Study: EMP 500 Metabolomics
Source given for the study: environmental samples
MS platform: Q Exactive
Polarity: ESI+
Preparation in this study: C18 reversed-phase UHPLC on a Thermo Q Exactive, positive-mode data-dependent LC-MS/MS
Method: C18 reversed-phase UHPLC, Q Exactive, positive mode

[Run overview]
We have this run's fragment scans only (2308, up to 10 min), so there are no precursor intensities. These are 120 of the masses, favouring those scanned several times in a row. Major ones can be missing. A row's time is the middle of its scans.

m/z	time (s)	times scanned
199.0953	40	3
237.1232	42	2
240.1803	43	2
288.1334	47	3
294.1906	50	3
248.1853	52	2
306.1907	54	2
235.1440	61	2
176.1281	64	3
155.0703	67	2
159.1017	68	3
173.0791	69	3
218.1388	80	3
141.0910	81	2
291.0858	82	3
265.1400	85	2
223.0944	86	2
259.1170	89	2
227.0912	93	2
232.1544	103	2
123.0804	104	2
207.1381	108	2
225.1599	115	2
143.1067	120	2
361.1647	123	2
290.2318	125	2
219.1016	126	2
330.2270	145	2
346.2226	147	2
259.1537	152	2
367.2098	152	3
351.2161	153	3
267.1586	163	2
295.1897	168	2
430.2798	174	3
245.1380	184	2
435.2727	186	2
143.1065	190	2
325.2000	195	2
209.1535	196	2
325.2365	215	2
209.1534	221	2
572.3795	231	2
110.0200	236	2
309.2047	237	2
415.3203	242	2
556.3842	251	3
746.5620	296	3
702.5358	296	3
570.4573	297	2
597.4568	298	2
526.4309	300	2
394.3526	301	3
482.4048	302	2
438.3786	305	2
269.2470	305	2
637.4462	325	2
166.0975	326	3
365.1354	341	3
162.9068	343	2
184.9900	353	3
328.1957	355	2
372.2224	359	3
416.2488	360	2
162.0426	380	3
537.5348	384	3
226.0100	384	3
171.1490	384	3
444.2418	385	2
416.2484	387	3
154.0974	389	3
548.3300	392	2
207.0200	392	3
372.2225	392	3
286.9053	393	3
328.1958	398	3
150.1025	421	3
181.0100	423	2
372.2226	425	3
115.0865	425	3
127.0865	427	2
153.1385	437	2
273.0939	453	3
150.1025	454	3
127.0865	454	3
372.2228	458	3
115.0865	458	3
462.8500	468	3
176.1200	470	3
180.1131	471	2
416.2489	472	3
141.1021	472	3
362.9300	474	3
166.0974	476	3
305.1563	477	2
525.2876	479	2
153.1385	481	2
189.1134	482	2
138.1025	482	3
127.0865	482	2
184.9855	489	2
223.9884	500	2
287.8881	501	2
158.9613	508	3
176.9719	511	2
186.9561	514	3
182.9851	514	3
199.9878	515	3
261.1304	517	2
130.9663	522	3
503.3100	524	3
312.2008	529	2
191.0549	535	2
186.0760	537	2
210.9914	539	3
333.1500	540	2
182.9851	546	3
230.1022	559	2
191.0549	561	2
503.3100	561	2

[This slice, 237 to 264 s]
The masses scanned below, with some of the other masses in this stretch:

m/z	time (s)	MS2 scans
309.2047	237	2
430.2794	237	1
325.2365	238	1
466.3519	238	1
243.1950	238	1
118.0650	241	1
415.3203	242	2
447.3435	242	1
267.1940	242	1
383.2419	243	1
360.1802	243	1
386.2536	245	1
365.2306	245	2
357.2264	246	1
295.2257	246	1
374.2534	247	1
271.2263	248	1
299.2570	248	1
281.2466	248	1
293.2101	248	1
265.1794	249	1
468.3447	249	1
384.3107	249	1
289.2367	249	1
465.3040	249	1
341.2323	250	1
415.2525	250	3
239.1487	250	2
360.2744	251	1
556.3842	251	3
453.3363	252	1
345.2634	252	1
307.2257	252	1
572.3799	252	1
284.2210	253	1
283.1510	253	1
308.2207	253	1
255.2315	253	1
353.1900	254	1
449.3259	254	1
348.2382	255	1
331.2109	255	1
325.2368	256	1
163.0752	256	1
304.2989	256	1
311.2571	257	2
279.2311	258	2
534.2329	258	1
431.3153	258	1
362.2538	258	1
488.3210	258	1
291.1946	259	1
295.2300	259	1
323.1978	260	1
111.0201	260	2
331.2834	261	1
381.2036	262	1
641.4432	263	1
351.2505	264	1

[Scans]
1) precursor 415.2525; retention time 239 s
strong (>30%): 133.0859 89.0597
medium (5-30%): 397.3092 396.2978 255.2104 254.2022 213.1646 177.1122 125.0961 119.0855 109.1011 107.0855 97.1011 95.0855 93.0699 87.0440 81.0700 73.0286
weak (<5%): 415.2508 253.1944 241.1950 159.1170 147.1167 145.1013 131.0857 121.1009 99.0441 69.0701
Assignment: [M+H]+ of C18H38O10; best candidate, uncertain: Nonaethylene glycol, OCCOCCOCCOCCOCCOCCOCCOCCOCCO. This scan alone may not settle the call.
Peaks: 73.0286 C3H5O2+ | 81.0700 C6H9+ | 87.0440 C4H7O2+ | 89.0597 C4H9O2+ | 93.0699 C7H9+ | 95.0855 C7H11+ | 97.1011 C7H13+ | 99.0441 C5H7O2+ | 107.0855 C8H11+ | 109.1011 C8H13+ | 119.0855 C9H11+ | 121.1009 C9H13+ | 125.0961 C8H13O+ | 133.0859 C6H13O3+ | 145.1013 C11H13+ | 147.1167 C11H15+ | 159.1170 C12H15+ | 177.1122 C8H17O4+ | 213.1646 C16H21+ | 415.2508 precursor
Ranked candidates for C18H38O10 [M+H]+: 0.66 Nonaethylene glycol, OCCOCCOCCOCCOCCOCCOCCOCCOCCO | 0.04 OCCOCCOCCOCCOCCOCC(O)CCC(CO)(CO)CO | 0.03 OCCOCCOCCOCC(COCCO)COCCOCCOCCO | 0.27 none of these

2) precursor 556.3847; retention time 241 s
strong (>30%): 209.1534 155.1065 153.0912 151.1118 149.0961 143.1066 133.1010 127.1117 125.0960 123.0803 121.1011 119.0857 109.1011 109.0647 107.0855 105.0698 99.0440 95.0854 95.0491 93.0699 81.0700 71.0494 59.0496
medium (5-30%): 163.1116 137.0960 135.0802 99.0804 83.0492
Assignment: Formula candidates: C30H54NO8+ 0.76. Under C30H54NO8+: assigned product ions: 209.1534 C13H21O2+, 163.1116 C11H15O+, 155.1065 C9H15O2+, 153.0912 C9H13O2+, 151.1118 C10H15O+, 149.0961 C10H13O+, 143.1066 C8H15O2+, 137.0960 C9H13O+, 135.0802 C9H11O+, 133.1010 C10H13+, 127.1117 C8H15O+, 125.0960 C8H13O+, 123.0803 C8H11O+, 121.1011 C9H13+, 119.0857 C9H11+, 109.1011 C8H13+, 109.0647 C7H9O+, 107.0855 C8H11+, 105.0698 C8H9+, 99.0804 C6H11O+, 99.0440 C5H7O2+, 95.0854 C7H11+, 95.0491 C6H7O+, 93.0699 C7H9+, 83.0492 C5H7O+, 81.0700 C6H9+, 71.0494 C4H7O+, 59.0496 C3H7O+. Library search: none. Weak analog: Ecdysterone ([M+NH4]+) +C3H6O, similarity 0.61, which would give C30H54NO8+.

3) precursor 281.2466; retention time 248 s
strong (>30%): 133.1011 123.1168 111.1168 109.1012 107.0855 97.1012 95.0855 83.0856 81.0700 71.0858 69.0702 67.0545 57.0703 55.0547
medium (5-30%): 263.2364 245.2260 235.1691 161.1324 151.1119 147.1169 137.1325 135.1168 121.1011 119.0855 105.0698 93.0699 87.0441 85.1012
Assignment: Ion formula C18H33O2+; adduct and structure open. Class: Fatty Acyls.
Peaks: 55.0547 C4H7+ | 57.0703 C4H9+ | 67.0545 C5H7+ | 69.0702 C5H9+ | 71.0858 C5H11+ | 81.0700 C6H9+ | 83.0856 C6H11+ | 85.1012 C6H13+ | 87.0441 C4H7O2+ | 93.0699 C7H9+ | 95.0855 C7H11+ | 97.1012 C7H13+ | 105.0698 C8H9+ | 107.0855 C8H11+ | 109.1012 C8H13+ | 111.1168 C8H15+ | 119.0855 C9H11+ | 121.1011 C9H13+ | 123.1168 C9H15+ | 133.1011 C10H13+ | 135.1168 C10H15+ | 137.1325 C10H17+ | 147.1169 C11H15+ | 151.1119 C10H15O+ | 245.2260 C18H29+ (loss of 2 H2O) | 263.2364 C18H31O+ (loss of H2O)

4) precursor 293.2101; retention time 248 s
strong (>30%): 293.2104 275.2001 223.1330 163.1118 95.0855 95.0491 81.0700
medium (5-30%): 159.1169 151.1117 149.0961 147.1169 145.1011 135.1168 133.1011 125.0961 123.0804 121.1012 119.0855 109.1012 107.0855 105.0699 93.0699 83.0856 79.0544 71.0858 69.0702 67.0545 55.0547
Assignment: Ion formula C16H30NaO3+; adduct and structure open. Class: Fatty Acyls. This ion alone may not settle the call.
Peaks: 55.0547 C4H7+ | 67.0545 C5H7+ | 69.0702 C5H9+ | 71.0858 C5H11+ | 79.0544 C6H7+ | 81.0700 C6H9+ | 83.0856 C6H11+ | 93.0699 C7H9+ | 95.0491 C6H7O+ | 95.0855 C7H11+ | 105.0699 C8H9+ | 107.0855 C8H11+ | 109.1012 C8H13+ | 119.0855 C9H11+ | 121.1012 C9H13+ | 123.0804 C8H11O+ | 125.0961 C8H13O+ | 133.1011 C10H13+ | 135.1168 C10H15+ | 145.1011 C11H13+ | 147.1169 C11H15+ | 149.0961 C10H13O+ | 151.1117 C10H15O+ | 159.1169 C12H15+ | 293.2104 precursor

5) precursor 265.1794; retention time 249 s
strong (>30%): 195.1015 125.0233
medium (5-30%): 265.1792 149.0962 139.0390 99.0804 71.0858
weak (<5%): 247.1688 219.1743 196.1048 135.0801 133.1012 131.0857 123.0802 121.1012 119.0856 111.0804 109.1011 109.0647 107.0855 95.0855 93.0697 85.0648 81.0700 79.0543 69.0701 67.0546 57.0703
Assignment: Ion formula C16H25O3+; adduct and structure open.
Peaks: 71.0858 C5H11+ | 81.0700 C6H9+ | 95.0855 C7H11+ | 99.0804 C6H11O+ | 107.0855 C8H11+ | 125.0233 C6H5O3+ | 139.0390 C7H7O3+ | 149.0962 C10H13O+ | 195.1015 C11H15O3+ (loss of C5H10) | 247.1688 C16H23O2+ (loss of H2O) | 265.1792 precursor

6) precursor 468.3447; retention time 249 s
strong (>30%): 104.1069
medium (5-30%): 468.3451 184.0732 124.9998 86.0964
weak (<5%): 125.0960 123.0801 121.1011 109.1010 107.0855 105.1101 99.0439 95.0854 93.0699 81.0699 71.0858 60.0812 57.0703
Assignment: Likely the lipid LPC O-15:0 (C23H50NO6P, [M+H]+).
Peaks: 86.0964 C5H12N+ | 104.1069 C5H14NO+ | 124.9998 C2H6O4P+ | 184.0732 C5H15NO4P+ | 468.3451 precursor

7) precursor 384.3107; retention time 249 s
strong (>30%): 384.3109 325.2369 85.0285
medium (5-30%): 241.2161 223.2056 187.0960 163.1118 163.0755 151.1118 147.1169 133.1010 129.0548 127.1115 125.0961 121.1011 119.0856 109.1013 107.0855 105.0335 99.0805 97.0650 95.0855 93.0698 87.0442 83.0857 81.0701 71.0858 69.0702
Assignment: Level 3: CAR 15:1 | C22H41NO4 | [M+H]+. The chain is known only by its carbons and double bonds.
Peaks: 69.0702 C5H9+ | 71.0858 C5H11+ | 81.0701 C6H9+ | 83.0857 C6H11+ | 85.0285 C4H5O2+ | 87.0442 C4H7O2+ | 93.0698 C7H9+ | 95.0855 C7H11+ | 97.0650 C6H9O+ | 99.0805 C6H11O+ | 105.0335 C7H5O+ | 107.0855 C8H11+ | 109.1013 C8H13+ | 119.0856 C9H11+ | 121.1011 C9H13+ | 125.0961 C8H13O+ | 127.1115 C8H15O+ | 129.0548 C6H9O3+ | 133.1010 C10H13+ | 147.1169 C11H15+ | 151.1118 C10H15O+ | 163.0755 C10H11O2+ | 163.1118 C11H15O+ | 187.0960 C9H15O4+ | 223.2056 C15H27O+ | 241.2161 C15H29O2+ | 325.2369 C19H33O4+ (loss of C3H9N) | 384.3109 precursor

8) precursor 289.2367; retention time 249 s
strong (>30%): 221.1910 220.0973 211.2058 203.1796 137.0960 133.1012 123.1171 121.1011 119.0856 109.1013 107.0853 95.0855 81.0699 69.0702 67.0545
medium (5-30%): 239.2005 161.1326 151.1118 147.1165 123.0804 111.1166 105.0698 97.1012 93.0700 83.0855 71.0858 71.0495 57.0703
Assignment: C16H33O4+; most likely C16H32O4 as [M+H]+. No structure assigned.
Peaks: 57.0703 C4H9+ | 67.0545 C5H7+ | 69.0702 C5H9+ | 71.0495 C4H7O+ | 71.0858 C5H11+ | 81.0699 C6H9+ | 83.0855 C6H11+ | 93.0700 C7H9+ | 95.0855 C7H11+ | 97.1012 C7H13+ | 105.0698 C8H9+ | 107.0853 C8H11+ | 109.1013 C8H13+ | 111.1166 C8H15+ | 119.0856 C9H11+ | 121.1011 C9H13+ | 123.0804 C8H11O+ | 123.1171 C9H15+ | 133.1012 C10H13+ | 137.0960 C9H13O+ | 147.1165 C11H15+ | 151.1118 C10H15O+ | 203.1796 C15H23+ | 211.2058 C14H27O+ (loss of C2H6O3) | 221.1910 C15H25O+ | 239.2005 C15H27O2+

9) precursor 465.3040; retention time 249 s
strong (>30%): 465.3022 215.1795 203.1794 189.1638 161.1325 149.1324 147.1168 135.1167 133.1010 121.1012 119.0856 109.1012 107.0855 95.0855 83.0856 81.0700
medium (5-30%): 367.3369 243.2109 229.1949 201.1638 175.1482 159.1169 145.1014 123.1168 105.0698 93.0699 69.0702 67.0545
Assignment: C27H45O4S+; most likely C27H48O6S as [M+H-2H2O]+. No structure assigned. Class: Steroids and steroid derivatives.
Peaks: 67.0545 C5H7+ | 69.0702 C5H9+ | 81.0700 C6H9+ | 83.0856 C6H11+ | 93.0699 C7H9+ | 95.0855 C7H11+ | 105.0698 C8H9+ | 107.0855 C8H11+ | 109.1012 C8H13+ | 119.0856 C9H11+ | 121.1012 C9H13+ | 123.1168 C9H15+ | 133.1010 C10H13+ | 135.1167 C10H15+ | 145.1014 C11H13+ | 147.1168 C11H15+ | 149.1324 C11H17+ | 159.1169 C12H15+ | 161.1325 C12H17+ | 175.1482 C13H19+ | 189.1638 C14H21+ | 201.1638 C15H21+ | 203.1794 C15H23+ | 215.1795 C16H23+ | 229.1949 C17H25+ | 243.2109 C18H27+ | 367.3369 C27H43+ (loss of H2O4S) | 465.3022 precursor
Ranked candidates: 0.10 CC(CCCC(C)C1CCC2C3C(O)CC4CC(O)CCC4(C)C3CCC12C)COS(=O)(=O)O as [M+H-2H2O]+ (in silico) | 0.07 CC(C)=CCCC(C)C1CCC2C3CC=C4CC(OS(=O)(=O)O)CCC4(C)C3CCC12C as [M+H]+ | 0.05 CC(C)C(CCC(C)C1CCC2C3C(O)CC4CC(O)CCC4(C)C3CCC12C)OS(=O)(=O)O as [M+H-2H2O]+ | 0.78 none of these

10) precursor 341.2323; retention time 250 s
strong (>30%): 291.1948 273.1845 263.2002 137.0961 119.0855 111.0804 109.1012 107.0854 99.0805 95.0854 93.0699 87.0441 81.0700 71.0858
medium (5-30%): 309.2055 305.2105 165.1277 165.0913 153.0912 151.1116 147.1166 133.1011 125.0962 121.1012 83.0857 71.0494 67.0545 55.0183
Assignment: Ion formula C19H33O5+; adduct and structure open.
Peaks: 55.0183 C3H3O+ | 67.0545 C5H7+ | 71.0494 C4H7O+ | 71.0858 C5H11+ | 81.0700 C6H9+ | 83.0857 C6H11+ | 87.0441 C4H7O2+ | 93.0699 C7H9+ | 95.0854 C7H11+ | 99.0805 C6H11O+ | 107.0854 C8H11+ | 109.1012 C8H13+ | 111.0804 C7H11O+ | 119.0855 C9H11+ | 121.1012 C9H13+ | 125.0962 C8H13O+ | 133.1011 C10H13+ | 137.0961 C9H13O+ | 147.1166 C11H15+ | 151.1116 C10H15O+ | 153.0912 C9H13O2+ | 165.0913 C10H13O2+ | 165.1277 C11H17O+ | 263.2002 C17H27O2+ (loss of C2H6O3) | 273.1845 C18H25O2+ | 291.1948 C18H27O3+ | 305.2105 C19H29O3+ (loss of 2 H2O) | 309.2055 C18H29O4+ (loss of CH4O)

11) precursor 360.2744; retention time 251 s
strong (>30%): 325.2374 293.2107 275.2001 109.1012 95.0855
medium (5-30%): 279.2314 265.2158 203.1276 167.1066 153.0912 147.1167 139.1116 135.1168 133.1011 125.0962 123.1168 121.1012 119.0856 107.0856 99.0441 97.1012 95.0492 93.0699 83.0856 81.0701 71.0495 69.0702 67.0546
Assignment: Ion formula C19H38NO5+; adduct and structure open.
Peaks: 67.0546 C5H7+ | 69.0702 C5H9+ | 71.0495 C4H7O+ | 81.0701 C6H9+ | 83.0856 C6H11+ | 93.0699 C7H9+ | 95.0492 C6H7O+ | 95.0855 C7H11+ | 97.1012 C7H13+ | 99.0441 C5H7O2+ | 107.0856 C8H11+ | 109.1012 C8H13+ | 119.0856 C9H11+ | 121.1012 C9H13+ | 123.1168 C9H15+ | 125.0962 C8H13O+ | 133.1011 C10H13+ | 135.1168 C10H15+ | 139.1116 C9H15O+ | 147.1167 C11H15+ | 153.0912 C9H13O2+ | 167.1066 C10H15O2+ | 203.1276 C10H19O4+ | 265.2158 C17H29O2+ | 275.2001 C18H27O2+ | 279.2314 C18H31O2+ | 293.2107 C18H29O3+ | 325.2374 C19H33O4+ (loss of H2O + NH3)

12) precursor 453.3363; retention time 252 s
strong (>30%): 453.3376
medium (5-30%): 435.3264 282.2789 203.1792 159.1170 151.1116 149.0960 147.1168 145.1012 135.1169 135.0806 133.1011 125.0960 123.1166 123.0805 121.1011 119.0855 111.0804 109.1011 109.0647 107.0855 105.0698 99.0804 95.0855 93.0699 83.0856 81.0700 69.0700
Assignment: Ion formula C30H45O3+; adduct and structure open.
Peaks: 69.0700 C5H9+ | 81.0700 C6H9+ | 83.0856 C6H11+ | 93.0699 C7H9+ | 95.0855 C7H11+ | 99.0804 C6H11O+ | 105.0698 C8H9+ | 107.0855 C8H11+ | 109.0647 C7H9O+ | 109.1011 C8H13+ | 111.0804 C7H11O+ | 119.0855 C9H11+ | 121.1011 C9H13+ | 123.0805 C8H11O+ | 123.1166 C9H15+ | 125.0960 C8H13O+ | 133.1011 C10H13+ | 135.0806 C9H11O+ | 135.1169 C10H15+ | 145.1012 C11H13+ | 147.1168 C11H15+ | 149.0960 C10H13O+ | 151.1116 C10H15O+ | 159.1170 C12H15+ | 203.1792 C15H23+ | 435.3264 C30H43O2+ (loss of H2O) | 453.3376 precursor

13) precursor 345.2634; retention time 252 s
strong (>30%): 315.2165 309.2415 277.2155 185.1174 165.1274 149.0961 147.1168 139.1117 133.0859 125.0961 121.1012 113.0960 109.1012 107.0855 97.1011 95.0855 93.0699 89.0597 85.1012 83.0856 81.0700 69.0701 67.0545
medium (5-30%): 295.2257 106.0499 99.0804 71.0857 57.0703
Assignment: Tentatively the lipid FA 18:1;O3 methyl ester (C19H36O5, [M+H]+).
Peaks: 57.0703 C4H9+ | 67.0545 C5H7+ | 69.0701 C5H9+ | 71.0857 C5H11+ | 81.0700 C6H9+ | 83.0856 C6H11+ | 85.1012 C6H13+ | 93.0699 C7H9+ | 95.0855 C7H11+ | 97.1011 C7H13+ | 99.0804 C6H11O+ | 107.0855 C8H11+ | 109.1012 C8H13+ | 113.0960 C7H13O+ | 121.1012 C9H13+ | 125.0961 C8H13O+ | 139.1117 C9H15O+ | 147.1168 C11H15+ | 149.0961 C10H13O+ | 165.1274 C11H17O+ | 185.1174 C10H17O3+ | 277.2155 C18H29O2+ | 295.2257 C18H31O3+ | 309.2415 C19H33O3+ (loss of 2 H2O) | 315.2165 C17H31O5+ (loss of C2H6)

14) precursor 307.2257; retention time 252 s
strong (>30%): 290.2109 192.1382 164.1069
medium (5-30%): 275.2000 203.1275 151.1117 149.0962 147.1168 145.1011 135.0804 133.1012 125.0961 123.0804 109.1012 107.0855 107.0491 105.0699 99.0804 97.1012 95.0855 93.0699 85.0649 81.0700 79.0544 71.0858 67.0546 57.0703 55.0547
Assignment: Ion formula C19H31O3+; adduct and structure open.
Peaks: 55.0547 C4H7+ | 57.0703 C4H9+ | 67.0546 C5H7+ | 71.0858 C5H11+ | 79.0544 C6H7+ | 81.0700 C6H9+ | 85.0649 C5H9O+ | 93.0699 C7H9+ | 95.0855 C7H11+ | 97.1012 C7H13+ | 99.0804 C6H11O+ | 105.0699 C8H9+ | 107.0491 C7H7O+ | 107.0855 C8H11+ | 109.1012 C8H13+ | 123.0804 C8H11O+ | 125.0961 C8H13O+ | 133.1012 C10H13+ | 135.0804 C9H11O+ | 145.1011 C11H13+ | 147.1168 C11H15+ | 149.0962 C10H13O+ | 151.1117 C10H15O+ | 275.2000 C18H27O2+ (loss of CH4O)

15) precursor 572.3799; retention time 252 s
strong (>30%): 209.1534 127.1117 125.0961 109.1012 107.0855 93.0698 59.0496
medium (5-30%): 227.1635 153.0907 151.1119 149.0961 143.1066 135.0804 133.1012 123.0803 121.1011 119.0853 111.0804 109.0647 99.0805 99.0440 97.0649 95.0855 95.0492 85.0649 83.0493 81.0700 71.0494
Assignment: Formula candidates: C30H54NO9+ 0.70. Under C30H54NO9+: fragment formulas: 227.1635 C13H23O3+, 209.1534 C13H21O2+, 153.0907 C9H13O2+, 151.1119 C10H15O+, 149.0961 C10H13O+, 143.1066 C8H15O2+, 135.0804 C9H11O+, 133.1012 C10H13+, 127.1117 C8H15O+, 125.0961 C8H13O+, 123.0803 C8H11O+, 121.1011 C9H13+, 119.0853 C9H11+, 111.0804 C7H11O+, 109.1012 C8H13+, 109.0647 C7H9O+, 107.0855 C8H11+, 99.0805 C6H11O+, 99.0440 C5H7O2+, 97.0649 C6H9O+, 95.0855 C7H11+, 95.0492 C6H7O+, 93.0698 C7H9+, 85.0649 C5H9O+, 83.0493 C5H7O+, 81.0700 C6H9+, 71.0494 C4H7O+, 59.0496 C3H7O+. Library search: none.

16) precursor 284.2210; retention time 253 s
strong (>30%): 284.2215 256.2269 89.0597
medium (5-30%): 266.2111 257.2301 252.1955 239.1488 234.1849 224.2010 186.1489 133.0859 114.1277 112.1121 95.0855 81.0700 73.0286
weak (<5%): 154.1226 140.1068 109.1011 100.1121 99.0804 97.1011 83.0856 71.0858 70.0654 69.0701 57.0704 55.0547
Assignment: Ion formula C16H30NO3+; adduct and structure open.
Peaks: 55.0547 C4H7+ | 57.0704 C4H9+ | 69.0701 C5H9+ | 70.0654 C4H8N+ | 71.0858 C5H11+ | 73.0286 C3H5O2+ | 81.0700 C6H9+ | 83.0856 C6H11+ | 95.0855 C7H11+ | 97.1011 C7H13+ | 99.0804 C6H11O+ | 100.1121 C6H14N+ | 109.1011 C8H13+ | 112.1121 C7H14N+ | 114.1277 C7H16N+ | 140.1068 C8H14NO+ | 154.1226 C9H16NO+ | 186.1489 C10H20NO2+ (loss of C6H10O) | 224.2010 C14H26NO+ (loss of C2H4O2) | 234.1849 C15H24NO+ | 252.1955 C15H26NO2+ (loss of CH4O) | 256.2269 C15H30NO2+ (loss of CO) | 266.2111 C16H28NO2+ (loss of H2O) | 284.2215 precursor

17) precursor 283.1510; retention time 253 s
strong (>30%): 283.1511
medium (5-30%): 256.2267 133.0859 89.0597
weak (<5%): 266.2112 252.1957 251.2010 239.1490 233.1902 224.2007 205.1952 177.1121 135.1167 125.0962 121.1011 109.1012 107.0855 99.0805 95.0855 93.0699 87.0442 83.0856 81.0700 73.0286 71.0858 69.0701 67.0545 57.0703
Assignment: C13H24NaO5+; most likely C13H24O5 as [M+Na]+. No structure assigned. This ion alone may not settle the call.
Peaks: 57.0703 C4H9+ | 67.0545 C5H7+ | 69.0701 C5H9+ | 71.0858 C5H11+ | 73.0286 C3H5O2+ | 81.0700 C6H9+ | 83.0856 C6H11+ | 87.0442 C4H7O2+ | 89.0597 C4H9O2+ | 93.0699 C7H9+ | 95.0855 C7H11+ | 99.0805 C6H11O+ | 107.0855 C8H11+ | 109.1012 C8H13+ | 121.1011 C9H13+ | 125.0962 C8H13O+ | 133.0859 C6H13O3+ | 135.1167 C10H15+ | 177.1121 C8H17O4+ | 283.1511 precursor

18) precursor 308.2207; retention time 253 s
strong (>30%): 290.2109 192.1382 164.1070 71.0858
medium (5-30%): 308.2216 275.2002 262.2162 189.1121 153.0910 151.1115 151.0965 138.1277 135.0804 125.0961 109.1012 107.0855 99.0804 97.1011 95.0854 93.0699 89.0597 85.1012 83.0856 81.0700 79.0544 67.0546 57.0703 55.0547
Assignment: Ion formula C18H30NO3+; adduct and structure open.
Peaks: 55.0547 C4H7+ | 57.0703 C4H9+ | 67.0546 C5H7+ | 71.0858 C5H11+ | 79.0544 C6H7+ | 81.0700 C6H9+ | 83.0856 C6H11+ | 85.1012 C6H13+ | 93.0699 C7H9+ | 95.0854 C7H11+ | 97.1011 C7H13+ | 99.0804 C6H11O+ | 107.0855 C8H11+ | 109.1012 C8H13+ | 125.0961 C8H13O+ | 135.0804 C9H11O+ | 138.1277 C9H16N+ | 151.1115 C10H15O+ | 153.0910 C9H13O2+ | 164.1070 C10H14NO+ | 192.1382 C12H18NO+ | 262.2162 C17H28NO+ (loss of CH2O2) | 290.2109 C18H28NO2+ (loss of H2O) | 308.2216 precursor

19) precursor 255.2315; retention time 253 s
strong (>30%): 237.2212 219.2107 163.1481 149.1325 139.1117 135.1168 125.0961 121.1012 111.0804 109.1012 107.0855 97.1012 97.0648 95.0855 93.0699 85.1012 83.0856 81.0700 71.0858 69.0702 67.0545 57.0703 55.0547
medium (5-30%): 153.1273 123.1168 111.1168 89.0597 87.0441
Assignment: Ion formula C16H31O2+; adduct and structure open. Class: Fatty Acyls.
Peaks: 55.0547 C4H7+ | 57.0703 C4H9+ | 67.0545 C5H7+ | 69.0702 C5H9+ | 71.0858 C5H11+ | 81.0700 C6H9+ | 83.0856 C6H11+ | 85.1012 C6H13+ | 87.0441 C4H7O2+ | 93.0699 C7H9+ | 95.0855 C7H11+ | 97.0648 C6H9O+ | 97.1012 C7H13+ | 107.0855 C8H11+ | 109.1012 C8H13+ | 111.0804 C7H11O+ | 111.1168 C8H15+ | 121.1012 C9H13+ | 123.1168 C9H15+ | 125.0961 C8H13O+ | 135.1168 C10H15+ | 139.1117 C9H15O+ | 153.1273 C10H17O+ | 219.2107 C16H27+ (loss of 2 H2O) | 237.2212 C16H29O+ (loss of H2O)

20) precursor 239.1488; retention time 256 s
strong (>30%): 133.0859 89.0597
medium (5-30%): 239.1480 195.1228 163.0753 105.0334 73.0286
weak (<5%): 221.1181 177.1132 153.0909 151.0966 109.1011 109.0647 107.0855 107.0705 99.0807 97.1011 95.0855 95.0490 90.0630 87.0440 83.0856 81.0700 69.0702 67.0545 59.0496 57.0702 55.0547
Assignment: [M+H]+ of C10H22O6; best candidate, uncertain: pentaethylene glycol, OCCOCCOCCOCCOCCO. Class: Organooxygen compounds.
Peaks: 59.0496 C3H7O+ | 73.0286 C3H5O2+ | 81.0700 C6H9+ | 89.0597 C4H9O2+ | 95.0855 C7H11+ | 105.0334 C7H5O+ | 133.0859 C6H13O3+ | 195.1228 C8H19O5+ (loss of C2H4O) | 239.1480 precursor
Ranked candidates for C10H22O6 [M+H]+: 0.65 pentaethylene glycol, OCCOCCOCCOCCOCCO | 0.35 none of these

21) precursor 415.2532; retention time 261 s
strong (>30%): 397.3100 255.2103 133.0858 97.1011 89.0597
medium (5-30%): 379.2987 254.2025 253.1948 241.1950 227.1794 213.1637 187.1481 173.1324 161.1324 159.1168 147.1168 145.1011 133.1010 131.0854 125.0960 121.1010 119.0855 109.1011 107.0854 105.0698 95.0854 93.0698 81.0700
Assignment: Ion formula C18H39O10+; adduct and structure open. This scan alone may not settle the call.
Peaks: 81.0700 C6H9+ | 89.0597 C4H9O2+ | 93.0698 C7H9+ | 95.0854 C7H11+ | 97.1011 C7H13+ | 105.0698 C8H9+ | 107.0854 C8H11+ | 109.1011 C8H13+ | 119.0855 C9H11+ | 121.1010 C9H13+ | 125.0960 C8H13O+ | 131.0854 C10H11+ | 133.0858 C6H13O3+ | 133.1010 C10H13+ | 145.1011 C11H13+ | 147.1168 C11H15+ | 159.1168 C12H15+ | 161.1324 C12H17+ | 173.1324 C13H17+ | 187.1481 C14H19+ | 213.1637 C16H21+ | 227.1794 C17H23+

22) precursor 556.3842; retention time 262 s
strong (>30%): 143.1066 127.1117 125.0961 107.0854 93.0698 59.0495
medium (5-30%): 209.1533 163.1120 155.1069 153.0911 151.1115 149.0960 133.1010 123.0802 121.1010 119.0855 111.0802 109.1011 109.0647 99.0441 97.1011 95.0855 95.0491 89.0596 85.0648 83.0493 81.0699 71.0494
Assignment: C30H54NO8+; most likely C30H50O8 as [M+NH4]+. No structure assigned. This ion alone may not settle the call.
Peaks: 59.0495 C3H7O+ | 71.0494 C4H7O+ | 81.0699 C6H9+ | 83.0493 C5H7O+ | 85.0648 C5H9O+ | 93.0698 C7H9+ | 95.0491 C6H7O+ | 95.0855 C7H11+ | 97.1011 C7H13+ | 99.0441 C5H7O2+ | 107.0854 C8H11+ | 109.0647 C7H9O+ | 109.1011 C8H13+ | 111.0802 C7H11O+ | 119.0855 C9H11+ | 121.1010 C9H13+ | 123.0802 C8H11O+ | 125.0961 C8H13O+ | 127.1117 C8H15O+ | 133.1010 C10H13+ | 143.1066 C8H15O2+ | 149.0960 C10H13O+ | 151.1115 C10H15O+ | 153.0911 C9H13O2+ | 155.1069 C9H15O2+ | 163.1120 C11H15O+ | 209.1533 C13H21O2+

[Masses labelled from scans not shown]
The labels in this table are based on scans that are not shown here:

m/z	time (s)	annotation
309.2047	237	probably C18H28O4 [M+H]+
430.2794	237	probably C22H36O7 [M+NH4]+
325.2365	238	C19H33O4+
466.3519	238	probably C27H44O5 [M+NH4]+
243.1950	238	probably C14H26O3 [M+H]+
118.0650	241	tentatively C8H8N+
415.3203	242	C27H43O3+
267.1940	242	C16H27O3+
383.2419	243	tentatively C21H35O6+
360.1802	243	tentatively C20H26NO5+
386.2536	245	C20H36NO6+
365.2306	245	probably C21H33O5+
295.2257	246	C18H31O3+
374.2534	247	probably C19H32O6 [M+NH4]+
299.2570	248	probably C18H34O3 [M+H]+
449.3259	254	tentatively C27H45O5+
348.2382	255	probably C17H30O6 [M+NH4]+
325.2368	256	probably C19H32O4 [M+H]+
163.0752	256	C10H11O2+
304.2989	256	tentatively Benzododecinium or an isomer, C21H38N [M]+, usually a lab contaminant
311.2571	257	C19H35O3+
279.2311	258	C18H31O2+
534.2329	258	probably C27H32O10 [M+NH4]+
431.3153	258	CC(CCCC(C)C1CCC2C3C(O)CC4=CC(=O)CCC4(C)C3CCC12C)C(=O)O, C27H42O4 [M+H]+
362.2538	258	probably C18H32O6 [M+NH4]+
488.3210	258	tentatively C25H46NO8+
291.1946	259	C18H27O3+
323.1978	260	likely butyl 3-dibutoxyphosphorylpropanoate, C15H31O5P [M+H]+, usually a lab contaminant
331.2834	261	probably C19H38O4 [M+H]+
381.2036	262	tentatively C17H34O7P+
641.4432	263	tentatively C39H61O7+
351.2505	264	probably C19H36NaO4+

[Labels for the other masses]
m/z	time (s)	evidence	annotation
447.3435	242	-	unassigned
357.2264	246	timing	probably [M+H]+ of the molecule that gives 374.2534 (C19H32O6)
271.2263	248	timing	probably [M+H-H2O]+ of the molecule that gives 289.2367 (C16H32O4)
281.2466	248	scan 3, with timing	probably [M+H-H2O]+ of the molecule that gives 299.2570 (C18H34O3)
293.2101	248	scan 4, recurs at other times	probably C16H30NaO3+ (perhaps background, or a peak's tail)
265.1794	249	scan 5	C16H25O3+
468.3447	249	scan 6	likely LPC O-15:0, C23H50NO6P [M+H]+
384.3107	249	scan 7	CAR 15:1, C22H41NO4 [M+H]+
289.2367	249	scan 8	probably C16H32O4 [M+H]+
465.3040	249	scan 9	probably C27H48O6S [M+H-2H2O]+
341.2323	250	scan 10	C19H33O5+
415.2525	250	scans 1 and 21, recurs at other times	tentatively Nonaethylene glycol, C18H38O10 [M+H]+, usually a lab contaminant (perhaps background, or a peak's tail)
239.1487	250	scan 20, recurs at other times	tentatively pentaethylene glycol, C10H22O6 [M+H]+, usually a lab contaminant (perhaps background, or a peak's tail)
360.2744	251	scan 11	C19H38NO5+
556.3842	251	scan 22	probably C30H50O8 [M+NH4]+
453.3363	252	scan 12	C30H45O3+
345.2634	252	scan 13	tentatively FA 18:1;O3 methyl ester, C19H36O5 [M+H]+
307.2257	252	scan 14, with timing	probably [M+H-H2O]+ of the molecule that gives 325.2368 (C19H32O4)
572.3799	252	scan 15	unassigned
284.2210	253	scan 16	C16H30NO3+
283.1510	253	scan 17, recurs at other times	probably C13H24O5 [M+Na]+ (perhaps background, or a peak's tail)
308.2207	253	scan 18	C18H30NO3+
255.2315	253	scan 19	C16H31O2+
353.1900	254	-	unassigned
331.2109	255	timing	probably [M+H]+ of the molecule that gives 348.2382 (C17H30O6)
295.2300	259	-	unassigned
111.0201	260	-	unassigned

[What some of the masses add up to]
- At 247 s, 2 masses probably come from one molecule, C19H32O6: 374.2534 [M+NH4]+ and 357.2264 [M+H]+.
- At 248 s, 2 masses probably come from one molecule, C18H34O3: 299.2570 [M+H]+ and 281.2466 [M+H-H2O]+.
- At 249 s, 2 masses probably come from one molecule, C16H32O4: 289.2367 [M+H]+ and 271.2263 [M+H-H2O]+.
- At 255 s, 2 masses probably come from one molecule, C17H30O6: 348.2382 [M+NH4]+ and 331.2109 [M+H]+.
- At 256 s, 2 masses probably come from one molecule, C19H32O4: 325.2368 [M+H]+ and 307.2257 [M+H-H2O]+.